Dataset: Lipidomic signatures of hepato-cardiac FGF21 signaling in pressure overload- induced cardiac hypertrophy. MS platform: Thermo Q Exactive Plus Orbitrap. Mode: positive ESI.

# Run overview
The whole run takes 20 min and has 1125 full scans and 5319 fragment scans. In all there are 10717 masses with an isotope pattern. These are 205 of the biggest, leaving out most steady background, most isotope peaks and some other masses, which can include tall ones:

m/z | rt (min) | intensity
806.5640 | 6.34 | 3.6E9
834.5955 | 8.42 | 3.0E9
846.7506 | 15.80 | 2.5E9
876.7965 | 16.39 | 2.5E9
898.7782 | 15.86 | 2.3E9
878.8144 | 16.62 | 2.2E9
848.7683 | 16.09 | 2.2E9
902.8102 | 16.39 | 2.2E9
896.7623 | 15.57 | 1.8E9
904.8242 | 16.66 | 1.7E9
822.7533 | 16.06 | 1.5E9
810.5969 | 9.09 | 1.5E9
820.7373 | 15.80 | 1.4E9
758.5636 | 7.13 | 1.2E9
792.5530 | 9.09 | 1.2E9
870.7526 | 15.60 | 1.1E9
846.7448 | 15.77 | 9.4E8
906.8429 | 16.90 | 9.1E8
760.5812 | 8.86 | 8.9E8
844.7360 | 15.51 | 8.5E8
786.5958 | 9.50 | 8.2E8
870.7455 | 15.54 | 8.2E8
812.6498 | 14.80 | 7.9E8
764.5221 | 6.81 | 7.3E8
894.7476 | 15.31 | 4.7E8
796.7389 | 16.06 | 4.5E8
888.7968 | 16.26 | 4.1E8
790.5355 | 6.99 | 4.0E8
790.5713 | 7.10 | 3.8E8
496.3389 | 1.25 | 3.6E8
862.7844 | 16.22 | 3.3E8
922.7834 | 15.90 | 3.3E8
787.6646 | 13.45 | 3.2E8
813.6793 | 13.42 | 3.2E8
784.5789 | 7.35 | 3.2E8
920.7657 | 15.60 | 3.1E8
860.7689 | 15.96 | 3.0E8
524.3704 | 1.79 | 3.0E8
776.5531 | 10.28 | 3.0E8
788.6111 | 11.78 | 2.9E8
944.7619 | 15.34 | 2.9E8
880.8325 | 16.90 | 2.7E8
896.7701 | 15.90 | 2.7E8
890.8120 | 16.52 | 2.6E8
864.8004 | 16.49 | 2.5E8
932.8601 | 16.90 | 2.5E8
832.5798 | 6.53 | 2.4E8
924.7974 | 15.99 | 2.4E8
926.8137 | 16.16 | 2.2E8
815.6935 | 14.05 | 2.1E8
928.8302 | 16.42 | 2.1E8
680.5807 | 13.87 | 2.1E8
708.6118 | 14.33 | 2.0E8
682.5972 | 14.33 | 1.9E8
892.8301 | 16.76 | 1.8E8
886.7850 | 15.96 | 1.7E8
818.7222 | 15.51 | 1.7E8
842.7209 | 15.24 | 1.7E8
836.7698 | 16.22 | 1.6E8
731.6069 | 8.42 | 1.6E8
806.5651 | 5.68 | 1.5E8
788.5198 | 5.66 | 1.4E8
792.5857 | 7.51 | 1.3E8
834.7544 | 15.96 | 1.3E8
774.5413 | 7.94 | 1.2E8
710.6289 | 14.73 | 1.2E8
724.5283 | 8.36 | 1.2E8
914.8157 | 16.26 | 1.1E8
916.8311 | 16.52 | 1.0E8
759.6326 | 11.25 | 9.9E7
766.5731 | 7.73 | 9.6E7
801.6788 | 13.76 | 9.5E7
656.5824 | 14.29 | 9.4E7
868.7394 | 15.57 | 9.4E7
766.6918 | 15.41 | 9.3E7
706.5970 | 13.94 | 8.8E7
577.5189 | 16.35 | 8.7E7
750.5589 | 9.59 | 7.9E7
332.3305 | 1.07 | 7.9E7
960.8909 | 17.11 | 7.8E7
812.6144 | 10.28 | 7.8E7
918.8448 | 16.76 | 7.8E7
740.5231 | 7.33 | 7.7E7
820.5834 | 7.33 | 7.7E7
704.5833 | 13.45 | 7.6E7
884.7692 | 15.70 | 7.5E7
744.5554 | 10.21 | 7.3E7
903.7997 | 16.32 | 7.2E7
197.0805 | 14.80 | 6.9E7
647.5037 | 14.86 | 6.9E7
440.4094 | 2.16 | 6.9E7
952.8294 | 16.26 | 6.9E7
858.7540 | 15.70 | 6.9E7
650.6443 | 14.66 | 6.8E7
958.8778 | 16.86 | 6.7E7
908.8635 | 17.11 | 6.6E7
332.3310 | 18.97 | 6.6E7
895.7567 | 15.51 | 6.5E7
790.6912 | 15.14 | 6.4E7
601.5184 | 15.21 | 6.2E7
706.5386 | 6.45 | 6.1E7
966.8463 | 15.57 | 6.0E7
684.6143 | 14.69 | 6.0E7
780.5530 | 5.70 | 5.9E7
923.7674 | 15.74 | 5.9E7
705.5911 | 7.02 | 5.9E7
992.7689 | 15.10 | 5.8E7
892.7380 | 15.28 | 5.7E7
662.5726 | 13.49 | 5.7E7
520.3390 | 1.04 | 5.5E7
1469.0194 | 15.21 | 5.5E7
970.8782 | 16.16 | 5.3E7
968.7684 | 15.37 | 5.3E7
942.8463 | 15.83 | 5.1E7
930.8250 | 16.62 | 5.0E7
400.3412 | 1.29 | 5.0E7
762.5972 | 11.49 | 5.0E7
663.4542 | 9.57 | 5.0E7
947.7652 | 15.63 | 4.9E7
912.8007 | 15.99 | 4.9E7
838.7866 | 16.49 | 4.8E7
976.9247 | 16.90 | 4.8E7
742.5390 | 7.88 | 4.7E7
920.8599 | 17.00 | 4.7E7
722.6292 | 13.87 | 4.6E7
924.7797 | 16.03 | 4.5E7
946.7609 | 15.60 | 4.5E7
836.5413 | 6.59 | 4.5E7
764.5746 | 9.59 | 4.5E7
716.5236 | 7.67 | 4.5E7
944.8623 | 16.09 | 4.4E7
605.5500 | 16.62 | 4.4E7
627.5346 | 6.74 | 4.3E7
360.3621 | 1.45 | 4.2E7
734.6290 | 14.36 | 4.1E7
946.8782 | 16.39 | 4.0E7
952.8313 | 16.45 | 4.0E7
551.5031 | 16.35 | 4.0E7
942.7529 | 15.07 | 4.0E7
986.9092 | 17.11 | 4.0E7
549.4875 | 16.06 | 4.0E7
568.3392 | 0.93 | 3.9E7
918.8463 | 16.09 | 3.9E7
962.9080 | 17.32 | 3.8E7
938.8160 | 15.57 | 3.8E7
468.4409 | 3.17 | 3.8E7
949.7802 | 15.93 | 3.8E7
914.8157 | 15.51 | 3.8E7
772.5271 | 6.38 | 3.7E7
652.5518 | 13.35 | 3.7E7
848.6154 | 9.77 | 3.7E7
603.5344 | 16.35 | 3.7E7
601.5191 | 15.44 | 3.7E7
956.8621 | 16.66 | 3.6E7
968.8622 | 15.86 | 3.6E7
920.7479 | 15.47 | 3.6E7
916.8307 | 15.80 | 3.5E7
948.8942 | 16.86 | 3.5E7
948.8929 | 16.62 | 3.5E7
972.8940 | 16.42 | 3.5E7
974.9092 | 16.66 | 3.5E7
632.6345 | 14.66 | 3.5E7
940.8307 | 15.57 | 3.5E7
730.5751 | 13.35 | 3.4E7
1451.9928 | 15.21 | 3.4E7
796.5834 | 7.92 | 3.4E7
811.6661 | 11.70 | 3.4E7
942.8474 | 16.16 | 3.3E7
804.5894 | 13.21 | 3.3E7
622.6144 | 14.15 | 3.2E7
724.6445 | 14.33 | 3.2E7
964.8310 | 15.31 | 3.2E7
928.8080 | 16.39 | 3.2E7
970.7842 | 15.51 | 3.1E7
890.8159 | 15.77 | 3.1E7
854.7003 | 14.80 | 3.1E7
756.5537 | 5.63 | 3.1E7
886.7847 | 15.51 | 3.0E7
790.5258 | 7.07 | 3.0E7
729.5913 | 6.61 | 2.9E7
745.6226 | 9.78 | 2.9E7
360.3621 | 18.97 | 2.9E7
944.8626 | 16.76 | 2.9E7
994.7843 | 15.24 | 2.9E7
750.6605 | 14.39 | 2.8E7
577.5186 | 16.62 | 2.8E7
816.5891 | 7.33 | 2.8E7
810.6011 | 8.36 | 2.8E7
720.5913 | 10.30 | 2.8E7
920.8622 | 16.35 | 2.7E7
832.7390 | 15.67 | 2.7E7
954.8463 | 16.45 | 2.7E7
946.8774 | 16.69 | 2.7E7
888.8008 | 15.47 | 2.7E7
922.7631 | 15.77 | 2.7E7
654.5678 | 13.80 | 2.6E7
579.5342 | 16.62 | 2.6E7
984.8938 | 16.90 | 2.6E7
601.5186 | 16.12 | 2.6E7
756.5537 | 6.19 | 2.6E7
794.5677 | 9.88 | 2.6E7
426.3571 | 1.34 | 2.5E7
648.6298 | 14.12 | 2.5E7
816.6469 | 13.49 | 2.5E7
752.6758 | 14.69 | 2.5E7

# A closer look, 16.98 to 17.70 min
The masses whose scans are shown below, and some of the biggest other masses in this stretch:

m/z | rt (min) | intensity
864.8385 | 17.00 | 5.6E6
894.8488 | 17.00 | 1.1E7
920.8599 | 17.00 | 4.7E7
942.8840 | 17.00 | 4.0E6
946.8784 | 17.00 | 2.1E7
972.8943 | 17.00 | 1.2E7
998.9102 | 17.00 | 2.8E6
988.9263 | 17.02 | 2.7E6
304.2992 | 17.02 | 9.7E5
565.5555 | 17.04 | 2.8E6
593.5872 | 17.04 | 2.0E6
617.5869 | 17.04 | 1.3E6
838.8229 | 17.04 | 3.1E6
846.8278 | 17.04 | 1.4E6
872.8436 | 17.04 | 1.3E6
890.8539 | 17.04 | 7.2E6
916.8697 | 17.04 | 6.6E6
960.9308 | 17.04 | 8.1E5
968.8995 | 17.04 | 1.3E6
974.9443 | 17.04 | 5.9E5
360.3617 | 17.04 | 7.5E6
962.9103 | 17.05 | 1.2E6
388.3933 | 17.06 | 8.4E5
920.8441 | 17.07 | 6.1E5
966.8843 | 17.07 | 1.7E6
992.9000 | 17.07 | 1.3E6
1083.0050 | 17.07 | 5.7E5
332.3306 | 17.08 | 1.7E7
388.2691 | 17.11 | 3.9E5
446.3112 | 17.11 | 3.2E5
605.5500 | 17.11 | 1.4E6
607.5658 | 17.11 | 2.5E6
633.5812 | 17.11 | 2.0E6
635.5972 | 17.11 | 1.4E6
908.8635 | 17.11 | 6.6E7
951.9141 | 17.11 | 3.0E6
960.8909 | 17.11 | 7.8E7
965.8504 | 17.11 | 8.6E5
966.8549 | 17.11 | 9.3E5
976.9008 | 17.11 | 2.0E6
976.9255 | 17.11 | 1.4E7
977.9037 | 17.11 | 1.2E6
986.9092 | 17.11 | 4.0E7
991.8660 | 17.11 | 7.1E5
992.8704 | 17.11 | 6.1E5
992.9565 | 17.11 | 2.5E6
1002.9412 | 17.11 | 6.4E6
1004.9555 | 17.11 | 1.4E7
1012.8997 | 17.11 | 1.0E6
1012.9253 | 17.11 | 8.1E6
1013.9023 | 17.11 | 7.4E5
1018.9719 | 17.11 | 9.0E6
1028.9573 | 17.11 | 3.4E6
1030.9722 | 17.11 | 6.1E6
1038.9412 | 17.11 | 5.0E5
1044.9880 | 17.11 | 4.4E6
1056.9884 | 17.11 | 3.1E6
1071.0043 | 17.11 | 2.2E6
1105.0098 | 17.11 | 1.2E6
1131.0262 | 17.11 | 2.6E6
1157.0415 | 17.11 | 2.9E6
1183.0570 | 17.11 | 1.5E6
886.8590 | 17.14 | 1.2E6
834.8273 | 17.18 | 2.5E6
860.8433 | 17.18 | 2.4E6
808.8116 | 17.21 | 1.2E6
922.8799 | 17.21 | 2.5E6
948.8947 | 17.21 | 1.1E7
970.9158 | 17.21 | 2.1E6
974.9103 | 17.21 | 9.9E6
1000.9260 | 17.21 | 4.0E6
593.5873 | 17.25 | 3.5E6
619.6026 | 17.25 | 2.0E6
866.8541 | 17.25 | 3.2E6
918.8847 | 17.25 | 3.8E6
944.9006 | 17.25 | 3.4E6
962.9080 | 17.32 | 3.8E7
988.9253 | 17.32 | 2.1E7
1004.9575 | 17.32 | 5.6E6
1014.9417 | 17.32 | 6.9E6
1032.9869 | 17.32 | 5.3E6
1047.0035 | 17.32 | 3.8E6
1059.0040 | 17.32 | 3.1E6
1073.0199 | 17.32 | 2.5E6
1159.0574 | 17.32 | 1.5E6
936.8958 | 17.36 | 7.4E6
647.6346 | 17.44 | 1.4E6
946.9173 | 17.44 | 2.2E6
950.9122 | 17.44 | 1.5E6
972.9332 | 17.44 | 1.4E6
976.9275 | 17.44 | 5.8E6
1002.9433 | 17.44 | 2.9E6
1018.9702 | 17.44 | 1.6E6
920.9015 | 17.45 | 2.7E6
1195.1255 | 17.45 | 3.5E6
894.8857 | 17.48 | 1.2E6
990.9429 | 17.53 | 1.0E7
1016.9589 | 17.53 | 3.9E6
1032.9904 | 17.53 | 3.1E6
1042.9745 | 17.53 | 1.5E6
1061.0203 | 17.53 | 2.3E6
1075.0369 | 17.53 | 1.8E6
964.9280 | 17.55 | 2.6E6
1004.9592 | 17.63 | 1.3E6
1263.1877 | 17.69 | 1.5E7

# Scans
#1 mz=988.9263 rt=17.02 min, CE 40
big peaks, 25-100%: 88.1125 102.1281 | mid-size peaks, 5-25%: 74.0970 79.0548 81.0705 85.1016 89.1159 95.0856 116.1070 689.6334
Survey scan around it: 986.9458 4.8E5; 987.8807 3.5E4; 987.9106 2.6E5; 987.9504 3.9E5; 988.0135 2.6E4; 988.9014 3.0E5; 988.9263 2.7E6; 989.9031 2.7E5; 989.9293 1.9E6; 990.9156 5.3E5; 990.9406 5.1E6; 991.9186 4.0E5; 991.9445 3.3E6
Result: The ion is C63H122NO6+.
Peak assignments: 79.0548: C6H7+ | 81.0705: C6H9+ | 85.1016: C6H13+ | 95.0856: C7H11+

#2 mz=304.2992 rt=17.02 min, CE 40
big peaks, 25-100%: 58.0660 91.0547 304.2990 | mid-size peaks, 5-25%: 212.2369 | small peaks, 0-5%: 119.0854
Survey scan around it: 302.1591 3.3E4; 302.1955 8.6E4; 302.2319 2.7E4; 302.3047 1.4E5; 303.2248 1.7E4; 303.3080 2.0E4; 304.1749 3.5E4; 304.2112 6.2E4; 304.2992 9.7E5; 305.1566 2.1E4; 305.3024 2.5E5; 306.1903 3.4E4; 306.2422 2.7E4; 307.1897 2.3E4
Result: [M]+ of C21H38N: Benzododecinium, CCCCCCCCCCCC[N+](C)(C)Cc1ccccc1, or an isomer much like it.
Peak assignments: 58.0660: C3H8N+ | 91.0547: C7H7+ | 119.0854: C9H11+ (loss of C12H27N) | 212.2369: C14H30N+ (loss of C7H8) | 304.2990: C21H38N+ (precursor)

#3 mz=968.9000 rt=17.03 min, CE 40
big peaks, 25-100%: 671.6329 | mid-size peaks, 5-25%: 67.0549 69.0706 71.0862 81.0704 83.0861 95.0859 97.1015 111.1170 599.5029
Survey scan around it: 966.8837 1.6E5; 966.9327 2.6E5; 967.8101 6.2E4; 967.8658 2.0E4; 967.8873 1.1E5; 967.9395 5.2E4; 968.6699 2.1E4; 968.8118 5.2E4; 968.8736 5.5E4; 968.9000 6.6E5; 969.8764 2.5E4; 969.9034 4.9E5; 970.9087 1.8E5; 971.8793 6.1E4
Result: Ion formula probably C63H118NO5+. This ion alone may not settle the call.
Peak assignments: 67.0549: C5H7+ | 69.0706: C5H9+ | 71.0862: C5H11+ | 81.0704: C6H9+ | 83.0861: C6H11+ | 95.0859: C7H11+ | 97.1015: C7H13+ | 111.1170: C8H15+ | 599.5029: C39H67O4+ | 671.6329: C45H83O3+

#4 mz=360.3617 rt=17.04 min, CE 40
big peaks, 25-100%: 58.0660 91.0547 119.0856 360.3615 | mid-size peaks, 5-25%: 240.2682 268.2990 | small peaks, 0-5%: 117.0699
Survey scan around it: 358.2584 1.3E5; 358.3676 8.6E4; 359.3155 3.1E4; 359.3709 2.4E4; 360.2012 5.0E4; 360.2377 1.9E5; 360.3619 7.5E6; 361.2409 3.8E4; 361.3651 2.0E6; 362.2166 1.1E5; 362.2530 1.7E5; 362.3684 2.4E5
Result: C25H46N+; most likely C25H46N as [M]+. No structure assigned. Class: Benzene and substituted derivatives.
Structure candidates for C25H46N [M]+, most likely first: (4-ethylphenyl)methyl-dimethyl-tetradecylazanium, CCCCCCCCCCCCCC[N+](C)(C)Cc1ccc(CC)cc1: 0.49 | Cetalkonium, CCCCCCCCCCCCCCCC[N+](C)(C)Cc1ccccc1: 0.13 | none of these: 0.38
Peak assignments: 58.0660: C3H8N+ | 91.0547: C7H7+ | 117.0699: C9H9+ | 119.0856: C9H11+ | 240.2682: C16H34N+ (loss of C9H12) | 360.3615: C25H46N+ (precursor)

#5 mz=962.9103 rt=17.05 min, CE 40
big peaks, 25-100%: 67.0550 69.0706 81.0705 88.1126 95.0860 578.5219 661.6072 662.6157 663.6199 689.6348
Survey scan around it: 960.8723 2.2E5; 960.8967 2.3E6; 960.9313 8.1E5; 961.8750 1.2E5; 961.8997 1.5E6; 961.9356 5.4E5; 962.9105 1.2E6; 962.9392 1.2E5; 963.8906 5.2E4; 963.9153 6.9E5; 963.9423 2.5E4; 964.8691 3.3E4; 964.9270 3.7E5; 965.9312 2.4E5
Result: Ion formula probably C61H120NO6+.
Peak assignments: 67.0550: C5H7+ | 69.0706: C5H9+ | 81.0705: C6H9+ | 95.0860: C7H11+ | 689.6348: C44H83NO4+•

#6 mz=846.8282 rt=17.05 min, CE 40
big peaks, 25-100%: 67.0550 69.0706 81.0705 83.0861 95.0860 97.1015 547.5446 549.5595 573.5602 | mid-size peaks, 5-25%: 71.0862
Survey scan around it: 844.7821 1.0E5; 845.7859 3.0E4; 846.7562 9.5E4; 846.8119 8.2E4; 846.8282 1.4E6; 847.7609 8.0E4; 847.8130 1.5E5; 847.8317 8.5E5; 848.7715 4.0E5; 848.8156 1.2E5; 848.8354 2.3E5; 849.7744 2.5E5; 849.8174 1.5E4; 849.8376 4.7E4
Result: The ion is C55H108NO4+. This ion alone may not settle the call.
Peak assignments: 67.0550: C5H7+ | 69.0706: C5H9+ | 71.0862: C5H11+ | 81.0705: C6H9+ | 83.0861: C6H11+ | 95.0860: C7H11+ | 97.1015: C7H13+ | 547.5446: C37H71O2+ | 549.5595: C37H73O2+ | 573.5602: C39H73O2+

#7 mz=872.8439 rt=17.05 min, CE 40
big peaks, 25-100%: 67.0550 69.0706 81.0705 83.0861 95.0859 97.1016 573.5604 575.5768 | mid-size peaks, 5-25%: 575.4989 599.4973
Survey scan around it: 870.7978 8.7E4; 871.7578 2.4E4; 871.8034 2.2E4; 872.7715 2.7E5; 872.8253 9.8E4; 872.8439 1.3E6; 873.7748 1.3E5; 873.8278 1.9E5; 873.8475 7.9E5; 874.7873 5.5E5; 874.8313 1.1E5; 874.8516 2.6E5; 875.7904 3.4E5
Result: Ion formula probably C57H110NO4+. This ion alone may not settle the call.
Peak assignments: 67.0550: C5H7+ | 69.0706: C5H9+ | 81.0705: C6H9+ | 83.0861: C6H11+ | 95.0859: C7H11+ | 97.1016: C7H13+ | 573.5604: C39H73O2+ | 575.5768: C39H75O2+

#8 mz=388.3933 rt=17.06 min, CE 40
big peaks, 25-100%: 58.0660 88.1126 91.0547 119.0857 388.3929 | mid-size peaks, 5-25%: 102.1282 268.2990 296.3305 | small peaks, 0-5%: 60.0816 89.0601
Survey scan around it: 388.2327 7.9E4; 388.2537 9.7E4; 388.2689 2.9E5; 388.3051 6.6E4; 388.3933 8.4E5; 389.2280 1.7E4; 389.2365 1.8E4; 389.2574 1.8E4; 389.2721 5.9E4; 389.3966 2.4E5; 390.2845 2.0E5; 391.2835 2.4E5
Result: The ion is C27H50N+.
Peak assignments: 58.0660: C3H8N+ | 60.0816: C3H10N+ | 88.1126: C5H14N+ | 91.0547: C7H7+ | 102.1282: C6H16N+ | 119.0857: C9H11+ | 296.3305: C20H42N+ (loss of C7H8) | 388.3929: C27H50N+ (precursor)

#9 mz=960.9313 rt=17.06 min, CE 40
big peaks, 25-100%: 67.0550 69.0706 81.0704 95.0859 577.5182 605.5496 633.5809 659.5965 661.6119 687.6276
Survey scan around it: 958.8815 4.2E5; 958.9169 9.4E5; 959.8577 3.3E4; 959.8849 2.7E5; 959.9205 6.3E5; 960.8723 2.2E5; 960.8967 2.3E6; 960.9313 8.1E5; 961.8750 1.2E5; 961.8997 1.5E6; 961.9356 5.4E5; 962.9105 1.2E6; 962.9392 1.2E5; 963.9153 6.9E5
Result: C62H122NO5+; most likely C62H118O5 as [M+NH4]+. No structure assigned. The spectrum may be mixed.
Peak assignments: 67.0550: C5H7+ | 69.0706: C5H9+ | 81.0704: C6H9+ | 95.0859: C7H11+ | 577.5182: C37H69O4+ | 605.5496: C39H73O4+ | 633.5809: C41H77O4+ | 661.6119: C43H81O4+

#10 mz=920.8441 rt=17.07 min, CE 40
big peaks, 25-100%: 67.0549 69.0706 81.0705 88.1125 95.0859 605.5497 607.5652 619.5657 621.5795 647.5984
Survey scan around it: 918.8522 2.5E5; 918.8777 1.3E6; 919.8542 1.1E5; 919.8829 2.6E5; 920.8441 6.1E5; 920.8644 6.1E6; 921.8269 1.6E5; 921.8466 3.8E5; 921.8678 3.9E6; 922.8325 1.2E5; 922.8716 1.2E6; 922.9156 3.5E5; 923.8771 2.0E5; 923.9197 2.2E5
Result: By mass alone: 95.0859 C7H11+, 88.1125 C5H14N+, 81.0705 C6H9+, 69.0706 C5H9+, 67.0549 C5H7+. The spectrum may be mixed.

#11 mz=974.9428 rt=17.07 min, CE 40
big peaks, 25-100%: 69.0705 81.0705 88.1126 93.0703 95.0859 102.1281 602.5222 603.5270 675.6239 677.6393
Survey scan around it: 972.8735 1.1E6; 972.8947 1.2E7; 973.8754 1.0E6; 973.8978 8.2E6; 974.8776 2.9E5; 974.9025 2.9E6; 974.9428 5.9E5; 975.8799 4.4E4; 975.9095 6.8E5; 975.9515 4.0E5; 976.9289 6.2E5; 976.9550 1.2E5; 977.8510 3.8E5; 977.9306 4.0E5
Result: By mass alone: 102.1281 C6H16N+, 95.0859 C7H11+, 93.0703 C7H9+, 88.1126 C5H14N+, 81.0705 C6H9+, 69.0705 C5H9+. The spectrum may be mixed.

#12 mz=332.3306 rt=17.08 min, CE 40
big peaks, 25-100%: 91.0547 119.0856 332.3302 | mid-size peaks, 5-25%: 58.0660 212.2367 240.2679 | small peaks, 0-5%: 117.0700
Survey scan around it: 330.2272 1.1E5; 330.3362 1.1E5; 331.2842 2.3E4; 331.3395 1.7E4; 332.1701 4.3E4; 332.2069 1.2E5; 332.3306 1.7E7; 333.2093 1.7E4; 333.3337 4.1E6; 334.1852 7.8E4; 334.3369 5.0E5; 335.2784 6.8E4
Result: Ion formula probably C23H42N+.
Structure candidates for C23H42N [M]+, most likely first: dodecyl-[(4-ethylphenyl)methyl]-dimethylazanium, CCCCCCCCCCCC[N+](C)(C)Cc1ccc(CC)cc1: 0.27 | Benzyl-dimethyl-tetradecylammonium, CCCCCCCCCCCCCC[N+](C)(C)Cc1ccccc1: 0.08 | dodecyl-dimethyl-(1-phenylpropan-2-yl)azanium, CCCCCCCCCCCC[N+](C)(C)C(C)Cc1ccccc1: 0.06 | none of these: 0.59
Peak assignments: 58.0660: C3H8N+ | 91.0547: C7H7+ | 117.0700: C9H9+ | 119.0856: C9H11+ | 212.2367: C14H30N+ (loss of C9H12) | 240.2679: C16H34N+ (loss of C7H8) | 332.3302: C23H42N+ (precursor)

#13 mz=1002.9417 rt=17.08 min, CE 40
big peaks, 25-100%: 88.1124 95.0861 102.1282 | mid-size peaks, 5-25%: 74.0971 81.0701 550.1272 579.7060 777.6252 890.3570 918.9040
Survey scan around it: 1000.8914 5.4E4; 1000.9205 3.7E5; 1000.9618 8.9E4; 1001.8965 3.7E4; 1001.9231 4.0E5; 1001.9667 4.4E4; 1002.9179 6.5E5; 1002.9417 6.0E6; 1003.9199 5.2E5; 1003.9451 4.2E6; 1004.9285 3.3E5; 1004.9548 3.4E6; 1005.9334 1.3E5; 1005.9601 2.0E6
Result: Ion formula probably C64H124NO6+.
Peak assignments: 81.0701: C6H9+ | 95.0861: C7H11+ | 918.9040: C63H116NO2+

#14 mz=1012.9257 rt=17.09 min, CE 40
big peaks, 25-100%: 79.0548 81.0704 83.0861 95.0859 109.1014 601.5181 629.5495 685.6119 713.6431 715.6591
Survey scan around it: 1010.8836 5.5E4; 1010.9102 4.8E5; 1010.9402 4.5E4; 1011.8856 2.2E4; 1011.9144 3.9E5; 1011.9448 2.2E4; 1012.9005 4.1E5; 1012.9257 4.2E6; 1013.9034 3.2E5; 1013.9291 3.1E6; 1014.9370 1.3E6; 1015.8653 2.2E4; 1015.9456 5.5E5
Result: [M+NH4]+ of TG 62:4, C65H118O6 (rule-based lipid annotation). Sum composition; the individual chains are not resolved.
Peak assignments: 79.0548: C6H7+ | 81.0704: C6H9+ | 83.0861: C6H11+ | 95.0859: C7H11+ | 109.1014: C8H13+ | 601.5181: C39H69O4+ | 629.5495: C41H73O4+ | 685.6119: C45H81O4+ | 713.6431: C47H85O4+ | 715.6591: C47H87O4+

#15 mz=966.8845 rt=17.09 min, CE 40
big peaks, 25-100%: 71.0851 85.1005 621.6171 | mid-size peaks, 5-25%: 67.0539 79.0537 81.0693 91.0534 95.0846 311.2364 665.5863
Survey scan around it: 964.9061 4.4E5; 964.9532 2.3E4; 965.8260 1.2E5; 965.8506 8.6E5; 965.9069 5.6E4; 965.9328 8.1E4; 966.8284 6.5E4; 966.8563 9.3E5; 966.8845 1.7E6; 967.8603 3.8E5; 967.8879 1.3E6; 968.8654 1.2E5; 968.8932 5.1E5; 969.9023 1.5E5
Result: Ion formula probably C63H116NO5+.
Peak assignments: 67.0539: C5H7+ | 71.0851: C5H11+ | 79.0537: C6H7+ | 81.0693: C6H9+ | 85.1005: C6H13+ | 311.2364: C22H31O+ | 621.6171: C41H81O3+ | 665.5863: C45H77O3+

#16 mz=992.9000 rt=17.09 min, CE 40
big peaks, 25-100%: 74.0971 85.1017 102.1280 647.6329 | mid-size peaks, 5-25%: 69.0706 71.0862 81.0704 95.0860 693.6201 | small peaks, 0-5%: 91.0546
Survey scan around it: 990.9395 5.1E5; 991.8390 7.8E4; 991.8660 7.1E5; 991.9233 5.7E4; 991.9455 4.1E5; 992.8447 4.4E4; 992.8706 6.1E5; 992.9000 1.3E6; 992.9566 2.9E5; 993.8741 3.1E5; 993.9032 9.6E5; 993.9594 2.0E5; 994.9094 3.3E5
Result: Ion formula probably C65H118NO5+. This ion alone may not settle the call.
Peak assignments: 69.0706: C5H9+ | 71.0862: C5H11+ | 74.0971: C4H12N+ | 81.0704: C6H9+ | 85.1017: C6H13+ | 91.0546: C7H7+ | 95.0860: C7H11+ | 102.1280: C6H16N+ | 647.6329: C43H83O3+ | 693.6201: C47H81O3+

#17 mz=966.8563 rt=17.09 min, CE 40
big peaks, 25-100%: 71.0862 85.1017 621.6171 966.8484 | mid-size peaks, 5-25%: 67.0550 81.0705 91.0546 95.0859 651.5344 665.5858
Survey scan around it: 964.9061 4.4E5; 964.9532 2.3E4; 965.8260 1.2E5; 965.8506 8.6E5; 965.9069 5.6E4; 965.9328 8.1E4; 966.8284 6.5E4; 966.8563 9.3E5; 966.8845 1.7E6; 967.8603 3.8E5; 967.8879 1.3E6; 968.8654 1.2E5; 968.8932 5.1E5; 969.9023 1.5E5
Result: Ion formula probably C61H114NaO6+. The spectrum may be mixed.

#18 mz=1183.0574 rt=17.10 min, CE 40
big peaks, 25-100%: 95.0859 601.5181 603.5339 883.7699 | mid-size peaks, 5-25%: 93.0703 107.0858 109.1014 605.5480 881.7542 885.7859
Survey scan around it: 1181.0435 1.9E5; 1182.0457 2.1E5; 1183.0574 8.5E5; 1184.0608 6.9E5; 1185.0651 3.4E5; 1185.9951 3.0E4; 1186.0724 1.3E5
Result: By mass alone: 109.1014 C8H13+, 107.0858 C8H11+, 95.0859 C7H11+, 93.0703 C7H9+.

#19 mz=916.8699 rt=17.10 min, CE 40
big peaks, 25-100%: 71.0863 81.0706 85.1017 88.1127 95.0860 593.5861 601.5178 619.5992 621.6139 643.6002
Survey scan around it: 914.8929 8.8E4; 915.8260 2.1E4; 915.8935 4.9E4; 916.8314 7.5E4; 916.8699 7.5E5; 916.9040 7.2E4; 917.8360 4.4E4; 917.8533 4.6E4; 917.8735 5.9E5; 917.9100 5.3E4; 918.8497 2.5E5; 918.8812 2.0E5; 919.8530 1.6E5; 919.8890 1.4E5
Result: Ion formula probably C59H114NO5+.
Peak assignments: 71.0863: C5H11+ | 81.0706: C6H9+ | 85.1017: C6H13+ | 95.0860: C7H11+ | 593.5861: C39H77O3+

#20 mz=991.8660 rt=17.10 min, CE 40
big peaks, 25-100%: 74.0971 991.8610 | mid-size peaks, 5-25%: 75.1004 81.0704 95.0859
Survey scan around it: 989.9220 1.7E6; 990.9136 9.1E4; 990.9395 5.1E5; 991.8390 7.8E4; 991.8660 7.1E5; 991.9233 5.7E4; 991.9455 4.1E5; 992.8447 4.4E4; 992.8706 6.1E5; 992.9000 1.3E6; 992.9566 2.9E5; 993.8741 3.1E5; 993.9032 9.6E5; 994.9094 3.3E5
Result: By mass alone: 95.0859 C7H11+, 81.0704 C6H9+, 74.0971 C4H12N+.

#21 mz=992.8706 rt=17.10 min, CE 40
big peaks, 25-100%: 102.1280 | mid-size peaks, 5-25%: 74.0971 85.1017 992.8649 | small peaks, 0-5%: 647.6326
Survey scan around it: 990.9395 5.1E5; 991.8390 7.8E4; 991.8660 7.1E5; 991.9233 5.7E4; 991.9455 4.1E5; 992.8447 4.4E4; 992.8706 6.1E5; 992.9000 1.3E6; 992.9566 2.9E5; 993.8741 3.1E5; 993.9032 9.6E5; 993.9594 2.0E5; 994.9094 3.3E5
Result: Ion formula probably C64H114NO6+. The spectrum may be mixed.
Peak assignments: 85.1017: C6H13+ | 647.6326: C43H83O3+ | 992.8649: C64H114NO6+ (precursor)

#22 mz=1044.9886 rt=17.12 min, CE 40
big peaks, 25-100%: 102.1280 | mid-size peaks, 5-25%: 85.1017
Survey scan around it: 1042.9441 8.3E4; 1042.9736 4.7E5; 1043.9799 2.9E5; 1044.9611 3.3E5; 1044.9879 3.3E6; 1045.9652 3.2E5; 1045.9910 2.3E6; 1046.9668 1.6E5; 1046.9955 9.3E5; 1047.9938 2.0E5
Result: Ion formula probably C67H130NO6+.
Peak assignments: 85.1017: C6H13+

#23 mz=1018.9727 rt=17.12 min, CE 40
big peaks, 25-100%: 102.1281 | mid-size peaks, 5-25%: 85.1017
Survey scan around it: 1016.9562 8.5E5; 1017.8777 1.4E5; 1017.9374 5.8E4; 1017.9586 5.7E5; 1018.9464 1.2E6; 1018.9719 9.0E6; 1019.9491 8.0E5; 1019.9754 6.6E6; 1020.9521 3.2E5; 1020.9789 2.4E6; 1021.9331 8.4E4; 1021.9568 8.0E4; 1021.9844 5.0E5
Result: Ion formula probably C65H128NO6+. Class: Glycerolipids.
Peak assignments: 85.1017: C6H13+

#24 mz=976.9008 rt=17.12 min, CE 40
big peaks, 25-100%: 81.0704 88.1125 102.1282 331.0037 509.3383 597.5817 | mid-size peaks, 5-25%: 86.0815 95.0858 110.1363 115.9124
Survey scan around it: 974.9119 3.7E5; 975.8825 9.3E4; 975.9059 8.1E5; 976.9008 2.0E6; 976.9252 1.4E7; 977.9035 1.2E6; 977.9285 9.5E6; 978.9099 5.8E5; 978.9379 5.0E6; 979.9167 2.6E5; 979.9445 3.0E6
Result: By mass alone: 102.1282 C6H16N+, 95.0858 C7H11+, 88.1125 C5H14N+, 81.0704 C6H9+. The spectrum may be mixed.

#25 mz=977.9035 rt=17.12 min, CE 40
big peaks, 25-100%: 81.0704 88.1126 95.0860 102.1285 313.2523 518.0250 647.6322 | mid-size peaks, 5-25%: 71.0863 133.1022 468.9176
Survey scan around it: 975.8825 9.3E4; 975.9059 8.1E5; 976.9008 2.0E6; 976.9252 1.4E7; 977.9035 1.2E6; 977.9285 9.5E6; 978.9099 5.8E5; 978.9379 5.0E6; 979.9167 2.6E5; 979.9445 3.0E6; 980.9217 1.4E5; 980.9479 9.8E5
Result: By mass alone: 133.1022 C10H13+, 102.1285 C6H16N+, 95.0860 C7H11+, 88.1126 C5H14N+, 81.0704 C6H9+, 71.0863 C5H11+. The spectrum may be mixed.

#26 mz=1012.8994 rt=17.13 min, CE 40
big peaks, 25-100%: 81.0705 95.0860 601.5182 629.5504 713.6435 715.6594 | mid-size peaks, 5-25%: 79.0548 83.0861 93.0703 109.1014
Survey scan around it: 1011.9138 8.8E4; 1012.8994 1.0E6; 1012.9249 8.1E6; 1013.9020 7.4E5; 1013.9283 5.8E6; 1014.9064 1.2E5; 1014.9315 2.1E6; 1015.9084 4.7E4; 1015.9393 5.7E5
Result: By mass alone: 109.1014 C8H13+, 95.0860 C7H11+, 93.0703 C7H9+, 83.0861 C6H11+, 81.0705 C6H9+, 79.0548 C6H7+. The spectrum may be mixed.

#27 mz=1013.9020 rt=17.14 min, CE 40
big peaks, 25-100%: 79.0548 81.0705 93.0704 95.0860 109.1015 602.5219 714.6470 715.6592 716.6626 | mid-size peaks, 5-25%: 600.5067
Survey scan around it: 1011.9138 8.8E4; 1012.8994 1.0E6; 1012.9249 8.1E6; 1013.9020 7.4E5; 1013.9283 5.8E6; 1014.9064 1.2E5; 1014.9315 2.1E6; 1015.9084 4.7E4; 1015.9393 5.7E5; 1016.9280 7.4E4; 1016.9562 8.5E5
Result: By mass alone: 109.1015 C8H13+, 95.0860 C7H11+, 93.0704 C7H9+, 81.0705 C6H9+, 79.0548 C6H7+. The spectrum may be mixed.

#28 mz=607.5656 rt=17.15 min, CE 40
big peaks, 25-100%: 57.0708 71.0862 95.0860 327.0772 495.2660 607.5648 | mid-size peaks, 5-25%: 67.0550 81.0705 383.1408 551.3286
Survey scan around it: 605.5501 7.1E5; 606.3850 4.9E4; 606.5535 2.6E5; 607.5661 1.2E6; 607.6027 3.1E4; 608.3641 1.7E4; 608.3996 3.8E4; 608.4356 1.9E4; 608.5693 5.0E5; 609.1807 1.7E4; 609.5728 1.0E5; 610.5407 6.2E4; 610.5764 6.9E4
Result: C39H75O4+; most likely C39H76O5 as [M+H-H2O]+. No structure assigned.
Peak assignments: 57.0708: C4H9+ | 67.0550: C5H7+ | 71.0862: C5H11+ | 81.0705: C6H9+ | 95.0860: C7H11+ | 607.5648: C39H75O4+ (precursor)

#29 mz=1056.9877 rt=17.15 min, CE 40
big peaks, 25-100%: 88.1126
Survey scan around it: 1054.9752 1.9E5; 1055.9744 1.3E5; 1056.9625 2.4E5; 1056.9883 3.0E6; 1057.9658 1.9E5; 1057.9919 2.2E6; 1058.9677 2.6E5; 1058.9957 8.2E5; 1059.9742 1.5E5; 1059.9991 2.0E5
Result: Ion formula probably C68H130NO6+.

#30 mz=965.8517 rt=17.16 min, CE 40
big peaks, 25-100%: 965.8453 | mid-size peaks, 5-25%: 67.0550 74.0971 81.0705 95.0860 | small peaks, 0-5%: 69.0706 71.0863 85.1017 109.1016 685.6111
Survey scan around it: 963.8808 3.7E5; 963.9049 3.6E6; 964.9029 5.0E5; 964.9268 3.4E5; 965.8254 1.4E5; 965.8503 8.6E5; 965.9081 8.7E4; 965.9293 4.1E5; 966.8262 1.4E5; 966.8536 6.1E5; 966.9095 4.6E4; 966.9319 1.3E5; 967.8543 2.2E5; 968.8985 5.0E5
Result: By mass alone: 109.1016 C8H13+, 95.0860 C7H11+, 85.1017 C6H13+, 81.0705 C6H9+, 74.0971 C4H12N+, 71.0863 C5H11+, 69.0706 C5H9+, 67.0550 C5H7+.

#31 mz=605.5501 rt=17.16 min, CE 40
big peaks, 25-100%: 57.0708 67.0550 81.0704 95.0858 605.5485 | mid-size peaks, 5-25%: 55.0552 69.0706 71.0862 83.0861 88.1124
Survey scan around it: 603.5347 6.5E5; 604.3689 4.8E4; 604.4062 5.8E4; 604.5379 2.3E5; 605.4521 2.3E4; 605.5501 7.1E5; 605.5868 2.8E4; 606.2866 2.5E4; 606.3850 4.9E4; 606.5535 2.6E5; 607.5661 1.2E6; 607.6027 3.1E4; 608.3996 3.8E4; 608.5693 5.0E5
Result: C39H73O4+; most likely C39H74O5 as [M+H-H2O]+. No structure assigned.
Peak assignments: 55.0552: C4H7+ | 57.0708: C4H9+ | 67.0550: C5H7+ | 69.0706: C5H9+ | 71.0862: C5H11+ | 81.0704: C6H9+ | 83.0861: C6H11+ | 95.0858: C7H11+ | 605.5485: C39H73O4+ (precursor)

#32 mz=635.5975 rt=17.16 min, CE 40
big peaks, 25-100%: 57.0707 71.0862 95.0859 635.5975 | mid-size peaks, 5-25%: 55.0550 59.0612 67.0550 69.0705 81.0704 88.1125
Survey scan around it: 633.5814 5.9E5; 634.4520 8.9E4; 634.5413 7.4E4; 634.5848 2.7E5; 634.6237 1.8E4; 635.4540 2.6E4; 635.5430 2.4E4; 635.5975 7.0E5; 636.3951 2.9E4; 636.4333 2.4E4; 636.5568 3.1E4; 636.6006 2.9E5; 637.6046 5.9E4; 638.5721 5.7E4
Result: Ion formula probably C41H79O4+.
Peak assignments: 55.0550: C4H7+ | 57.0707: C4H9+ | 67.0550: C5H7+ | 69.0705: C5H9+ | 71.0862: C5H11+ | 81.0704: C6H9+ | 95.0859: C7H11+ | 635.5975: C41H79O4+ (precursor)

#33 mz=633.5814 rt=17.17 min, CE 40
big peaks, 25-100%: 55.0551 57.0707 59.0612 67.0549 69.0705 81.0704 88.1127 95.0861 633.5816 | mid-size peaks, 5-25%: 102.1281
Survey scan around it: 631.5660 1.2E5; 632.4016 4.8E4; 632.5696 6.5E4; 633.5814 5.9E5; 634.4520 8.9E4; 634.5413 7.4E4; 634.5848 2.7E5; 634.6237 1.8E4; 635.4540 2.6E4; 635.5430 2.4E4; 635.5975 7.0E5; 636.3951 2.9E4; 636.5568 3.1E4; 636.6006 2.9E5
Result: Ion formula probably C41H77O4+.
Peak assignments: 55.0551: C4H7+ | 57.0707: C4H9+ | 67.0549: C5H7+ | 69.0705: C5H9+ | 81.0704: C6H9+ | 95.0861: C7H11+ | 633.5816: C41H77O4+ (precursor)

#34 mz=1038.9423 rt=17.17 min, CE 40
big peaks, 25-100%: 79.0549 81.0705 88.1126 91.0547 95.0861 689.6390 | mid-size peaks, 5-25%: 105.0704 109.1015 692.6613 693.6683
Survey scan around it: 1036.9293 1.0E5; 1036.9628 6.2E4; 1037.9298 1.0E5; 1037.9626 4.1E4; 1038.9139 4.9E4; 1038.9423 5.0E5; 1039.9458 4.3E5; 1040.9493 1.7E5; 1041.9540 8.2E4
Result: Ion formula probably C67H124NO6+.
Peak assignments: 79.0549: C6H7+ | 81.0705: C6H9+ | 91.0547: C7H7+ | 95.0861: C7H11+ | 105.0704: C8H9+ | 109.1015: C8H13+ | 692.6613: C44H86NO4+

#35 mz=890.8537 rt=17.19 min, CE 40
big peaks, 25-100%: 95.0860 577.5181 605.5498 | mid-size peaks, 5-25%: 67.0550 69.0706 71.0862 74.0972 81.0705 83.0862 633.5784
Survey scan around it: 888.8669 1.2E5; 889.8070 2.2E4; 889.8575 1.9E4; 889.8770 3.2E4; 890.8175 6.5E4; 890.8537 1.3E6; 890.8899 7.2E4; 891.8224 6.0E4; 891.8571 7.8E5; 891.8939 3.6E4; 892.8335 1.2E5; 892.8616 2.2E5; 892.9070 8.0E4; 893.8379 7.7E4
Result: Ion formula probably C57H112NO5+.
Peak assignments: 67.0550: C5H7+ | 69.0706: C5H9+ | 71.0862: C5H11+ | 81.0705: C6H9+ | 83.0862: C6H11+ | 95.0860: C7H11+ | 577.5181: C37H69O4+ | 605.5498: C39H73O4+

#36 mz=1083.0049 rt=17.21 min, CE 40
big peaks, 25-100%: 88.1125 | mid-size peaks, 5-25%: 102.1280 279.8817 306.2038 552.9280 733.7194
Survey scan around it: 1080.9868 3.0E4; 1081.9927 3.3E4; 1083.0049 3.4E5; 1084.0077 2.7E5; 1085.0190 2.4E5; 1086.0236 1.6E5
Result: Ion formula probably C70H132NO6+.

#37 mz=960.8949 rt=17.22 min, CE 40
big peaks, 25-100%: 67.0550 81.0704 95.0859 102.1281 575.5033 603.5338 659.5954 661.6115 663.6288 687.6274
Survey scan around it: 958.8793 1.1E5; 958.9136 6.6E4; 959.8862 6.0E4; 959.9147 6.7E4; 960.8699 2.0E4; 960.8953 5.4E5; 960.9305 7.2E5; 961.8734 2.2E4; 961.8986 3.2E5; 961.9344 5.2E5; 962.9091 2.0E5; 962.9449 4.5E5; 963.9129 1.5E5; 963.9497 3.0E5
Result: The ion is C61H118NO6+.
Peak assignments: 67.0550: C5H7+ | 81.0704: C6H9+ | 95.0859: C7H11+ | 575.5033: C37H67O4+ | 603.5338: C39H71O4+ | 659.5954: C43H79O4+ | 661.6115: C43H81O4+ | 663.6288: C43H83O4+ | 687.6274: C45H83O4+

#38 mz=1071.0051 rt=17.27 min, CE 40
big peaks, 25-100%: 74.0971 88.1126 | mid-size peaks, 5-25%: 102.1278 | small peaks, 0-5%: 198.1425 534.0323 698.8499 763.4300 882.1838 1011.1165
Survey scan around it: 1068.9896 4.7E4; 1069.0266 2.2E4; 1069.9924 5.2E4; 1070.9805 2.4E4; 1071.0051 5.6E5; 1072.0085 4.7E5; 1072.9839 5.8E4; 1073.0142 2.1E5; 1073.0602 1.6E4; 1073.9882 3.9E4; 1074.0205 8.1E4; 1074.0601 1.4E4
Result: Ion formula probably C69H132NO6+.

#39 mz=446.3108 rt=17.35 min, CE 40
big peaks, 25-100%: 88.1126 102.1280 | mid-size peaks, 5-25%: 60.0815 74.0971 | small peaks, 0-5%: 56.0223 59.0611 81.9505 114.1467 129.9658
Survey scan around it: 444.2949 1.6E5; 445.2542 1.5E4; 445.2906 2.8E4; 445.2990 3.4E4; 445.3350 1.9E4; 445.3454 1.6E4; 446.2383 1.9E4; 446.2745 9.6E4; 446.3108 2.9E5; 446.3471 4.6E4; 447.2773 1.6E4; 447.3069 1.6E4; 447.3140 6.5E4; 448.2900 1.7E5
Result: Candidate ion formulas, none certain: C23H44NO7+ 0.74. If right, neutral C23H43NO7, [M+H]+. Assuming C23H44NO7+: assigned ions: 102.1280 C6H16N+, 88.1126 C5H14N+, 74.0971 C4H12N+, 60.0815 C3H10N+.

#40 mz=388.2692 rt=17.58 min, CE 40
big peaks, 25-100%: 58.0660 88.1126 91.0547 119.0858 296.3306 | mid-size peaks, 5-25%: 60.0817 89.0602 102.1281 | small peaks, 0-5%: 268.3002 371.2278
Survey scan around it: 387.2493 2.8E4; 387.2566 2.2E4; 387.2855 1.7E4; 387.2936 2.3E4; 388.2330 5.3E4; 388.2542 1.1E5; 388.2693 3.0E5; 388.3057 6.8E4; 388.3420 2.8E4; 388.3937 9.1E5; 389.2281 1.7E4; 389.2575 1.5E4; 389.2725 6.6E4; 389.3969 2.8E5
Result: Candidate ion formulas, none certain: C20H38NO6+ 0.77; C21H42NOS2+ 0.21. Assuming C20H38NO6+: assigned product ions: 119.0858 C9H11+, 91.0547 C7H7+, 89.0602 C4H9O2+. The spectrum may be mixed.

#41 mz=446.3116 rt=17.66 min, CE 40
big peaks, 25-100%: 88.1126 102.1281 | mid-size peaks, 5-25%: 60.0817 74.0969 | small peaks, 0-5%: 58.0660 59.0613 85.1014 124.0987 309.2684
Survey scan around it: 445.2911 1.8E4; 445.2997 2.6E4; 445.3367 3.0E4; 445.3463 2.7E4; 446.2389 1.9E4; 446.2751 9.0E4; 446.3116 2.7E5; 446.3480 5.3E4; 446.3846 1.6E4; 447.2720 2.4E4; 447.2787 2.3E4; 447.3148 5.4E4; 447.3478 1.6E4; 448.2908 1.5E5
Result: By mass alone: 102.1281 C6H16N+, 88.1126 C5H14N+, 74.0969 C4H12N+, 60.0817 C3H10N+.

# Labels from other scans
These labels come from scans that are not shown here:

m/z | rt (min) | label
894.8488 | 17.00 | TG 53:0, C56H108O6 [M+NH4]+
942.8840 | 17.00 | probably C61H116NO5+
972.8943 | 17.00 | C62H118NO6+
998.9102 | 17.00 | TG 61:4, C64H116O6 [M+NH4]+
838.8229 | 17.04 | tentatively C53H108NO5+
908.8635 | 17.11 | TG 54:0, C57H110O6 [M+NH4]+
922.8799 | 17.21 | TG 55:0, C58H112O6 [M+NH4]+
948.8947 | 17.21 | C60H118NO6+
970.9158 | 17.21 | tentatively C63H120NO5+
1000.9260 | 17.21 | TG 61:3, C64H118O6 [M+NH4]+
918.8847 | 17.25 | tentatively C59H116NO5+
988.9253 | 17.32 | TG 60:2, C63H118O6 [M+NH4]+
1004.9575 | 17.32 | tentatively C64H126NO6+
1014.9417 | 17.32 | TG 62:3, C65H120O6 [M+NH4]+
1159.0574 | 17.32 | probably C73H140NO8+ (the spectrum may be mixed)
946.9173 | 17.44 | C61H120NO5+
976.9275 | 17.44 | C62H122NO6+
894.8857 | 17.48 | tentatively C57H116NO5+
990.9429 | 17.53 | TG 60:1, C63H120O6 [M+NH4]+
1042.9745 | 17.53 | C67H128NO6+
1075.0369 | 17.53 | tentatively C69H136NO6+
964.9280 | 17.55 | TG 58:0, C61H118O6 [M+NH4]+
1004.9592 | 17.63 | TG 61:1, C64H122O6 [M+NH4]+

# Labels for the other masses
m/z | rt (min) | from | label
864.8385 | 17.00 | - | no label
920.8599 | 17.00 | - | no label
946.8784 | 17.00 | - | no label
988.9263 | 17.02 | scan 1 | C63H122NO6+
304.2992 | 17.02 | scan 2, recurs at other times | Benzododecinium or an isomer, C21H38N [M]+, usually a lab contaminant (perhaps background, or a peak's tail)
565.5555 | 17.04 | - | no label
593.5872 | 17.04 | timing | probably an in-source fragment of the molecule that gives 916.8697 (tentatively C59H114NO5+)
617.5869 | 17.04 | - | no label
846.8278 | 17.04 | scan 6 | probably C55H108NO4+
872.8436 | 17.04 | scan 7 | tentatively C57H110NO4+
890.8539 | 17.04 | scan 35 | tentatively C57H112NO5+
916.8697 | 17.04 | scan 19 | tentatively C59H114NO5+
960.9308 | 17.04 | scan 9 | probably C62H118O5 [M+NH4]+ (the spectrum may be mixed)
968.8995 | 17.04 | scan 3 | tentatively C63H118NO5+
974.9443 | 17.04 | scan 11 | no label
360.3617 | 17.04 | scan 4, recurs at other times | probably C25H46N [M]+ (perhaps background, or a peak's tail)
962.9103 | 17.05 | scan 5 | tentatively C61H120NO6+
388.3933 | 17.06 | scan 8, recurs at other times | C27H50N+ (perhaps background, or a peak's tail)
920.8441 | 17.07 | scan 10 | no label
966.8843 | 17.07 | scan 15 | tentatively C63H116NO5+
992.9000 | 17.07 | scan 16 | tentatively C65H118NO5+
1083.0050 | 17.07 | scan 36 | tentatively C70H132NO6+
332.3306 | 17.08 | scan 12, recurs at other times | tentatively C23H42N+ (perhaps background, or a peak's tail)
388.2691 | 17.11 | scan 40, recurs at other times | no label (perhaps background, or a peak's tail)
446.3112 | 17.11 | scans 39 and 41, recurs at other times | no label (perhaps background, or a peak's tail)
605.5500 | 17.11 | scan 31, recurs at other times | probably C39H74O5 [M+H-H2O]+ (perhaps background, or a peak's tail)
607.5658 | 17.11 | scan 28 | probably C39H76O5 [M+H-H2O]+
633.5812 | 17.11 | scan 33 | tentatively C41H77O4+
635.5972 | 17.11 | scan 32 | tentatively C41H79O4+
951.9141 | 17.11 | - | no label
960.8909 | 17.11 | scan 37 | C61H118NO6+
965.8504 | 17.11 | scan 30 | no label
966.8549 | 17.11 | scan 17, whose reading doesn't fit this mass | no label
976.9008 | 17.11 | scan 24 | no label
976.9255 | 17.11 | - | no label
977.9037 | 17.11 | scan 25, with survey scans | probably an isotope peak of 976.9008
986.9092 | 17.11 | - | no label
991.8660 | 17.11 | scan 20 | no label
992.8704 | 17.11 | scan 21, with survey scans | probably an isotope peak of 991.8660, and not the ion that its scan alone suggests
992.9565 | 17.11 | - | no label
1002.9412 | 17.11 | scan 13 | tentatively C64H124NO6+
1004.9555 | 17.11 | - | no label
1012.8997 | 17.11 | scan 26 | no label
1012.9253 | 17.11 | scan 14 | TG 62:4, C65H118O6 [M+NH4]+
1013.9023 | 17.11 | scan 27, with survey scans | probably an isotope peak of 1012.8997
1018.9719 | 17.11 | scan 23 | tentatively C65H128NO6+
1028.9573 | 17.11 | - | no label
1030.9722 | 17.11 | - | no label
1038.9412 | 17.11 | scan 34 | tentatively C67H124NO6+
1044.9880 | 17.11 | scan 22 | tentatively C67H130NO6+
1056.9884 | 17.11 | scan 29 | tentatively C68H130NO6+
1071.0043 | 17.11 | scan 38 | tentatively C69H132NO6+
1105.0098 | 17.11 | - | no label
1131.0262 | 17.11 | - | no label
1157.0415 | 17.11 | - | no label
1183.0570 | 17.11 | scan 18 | no label
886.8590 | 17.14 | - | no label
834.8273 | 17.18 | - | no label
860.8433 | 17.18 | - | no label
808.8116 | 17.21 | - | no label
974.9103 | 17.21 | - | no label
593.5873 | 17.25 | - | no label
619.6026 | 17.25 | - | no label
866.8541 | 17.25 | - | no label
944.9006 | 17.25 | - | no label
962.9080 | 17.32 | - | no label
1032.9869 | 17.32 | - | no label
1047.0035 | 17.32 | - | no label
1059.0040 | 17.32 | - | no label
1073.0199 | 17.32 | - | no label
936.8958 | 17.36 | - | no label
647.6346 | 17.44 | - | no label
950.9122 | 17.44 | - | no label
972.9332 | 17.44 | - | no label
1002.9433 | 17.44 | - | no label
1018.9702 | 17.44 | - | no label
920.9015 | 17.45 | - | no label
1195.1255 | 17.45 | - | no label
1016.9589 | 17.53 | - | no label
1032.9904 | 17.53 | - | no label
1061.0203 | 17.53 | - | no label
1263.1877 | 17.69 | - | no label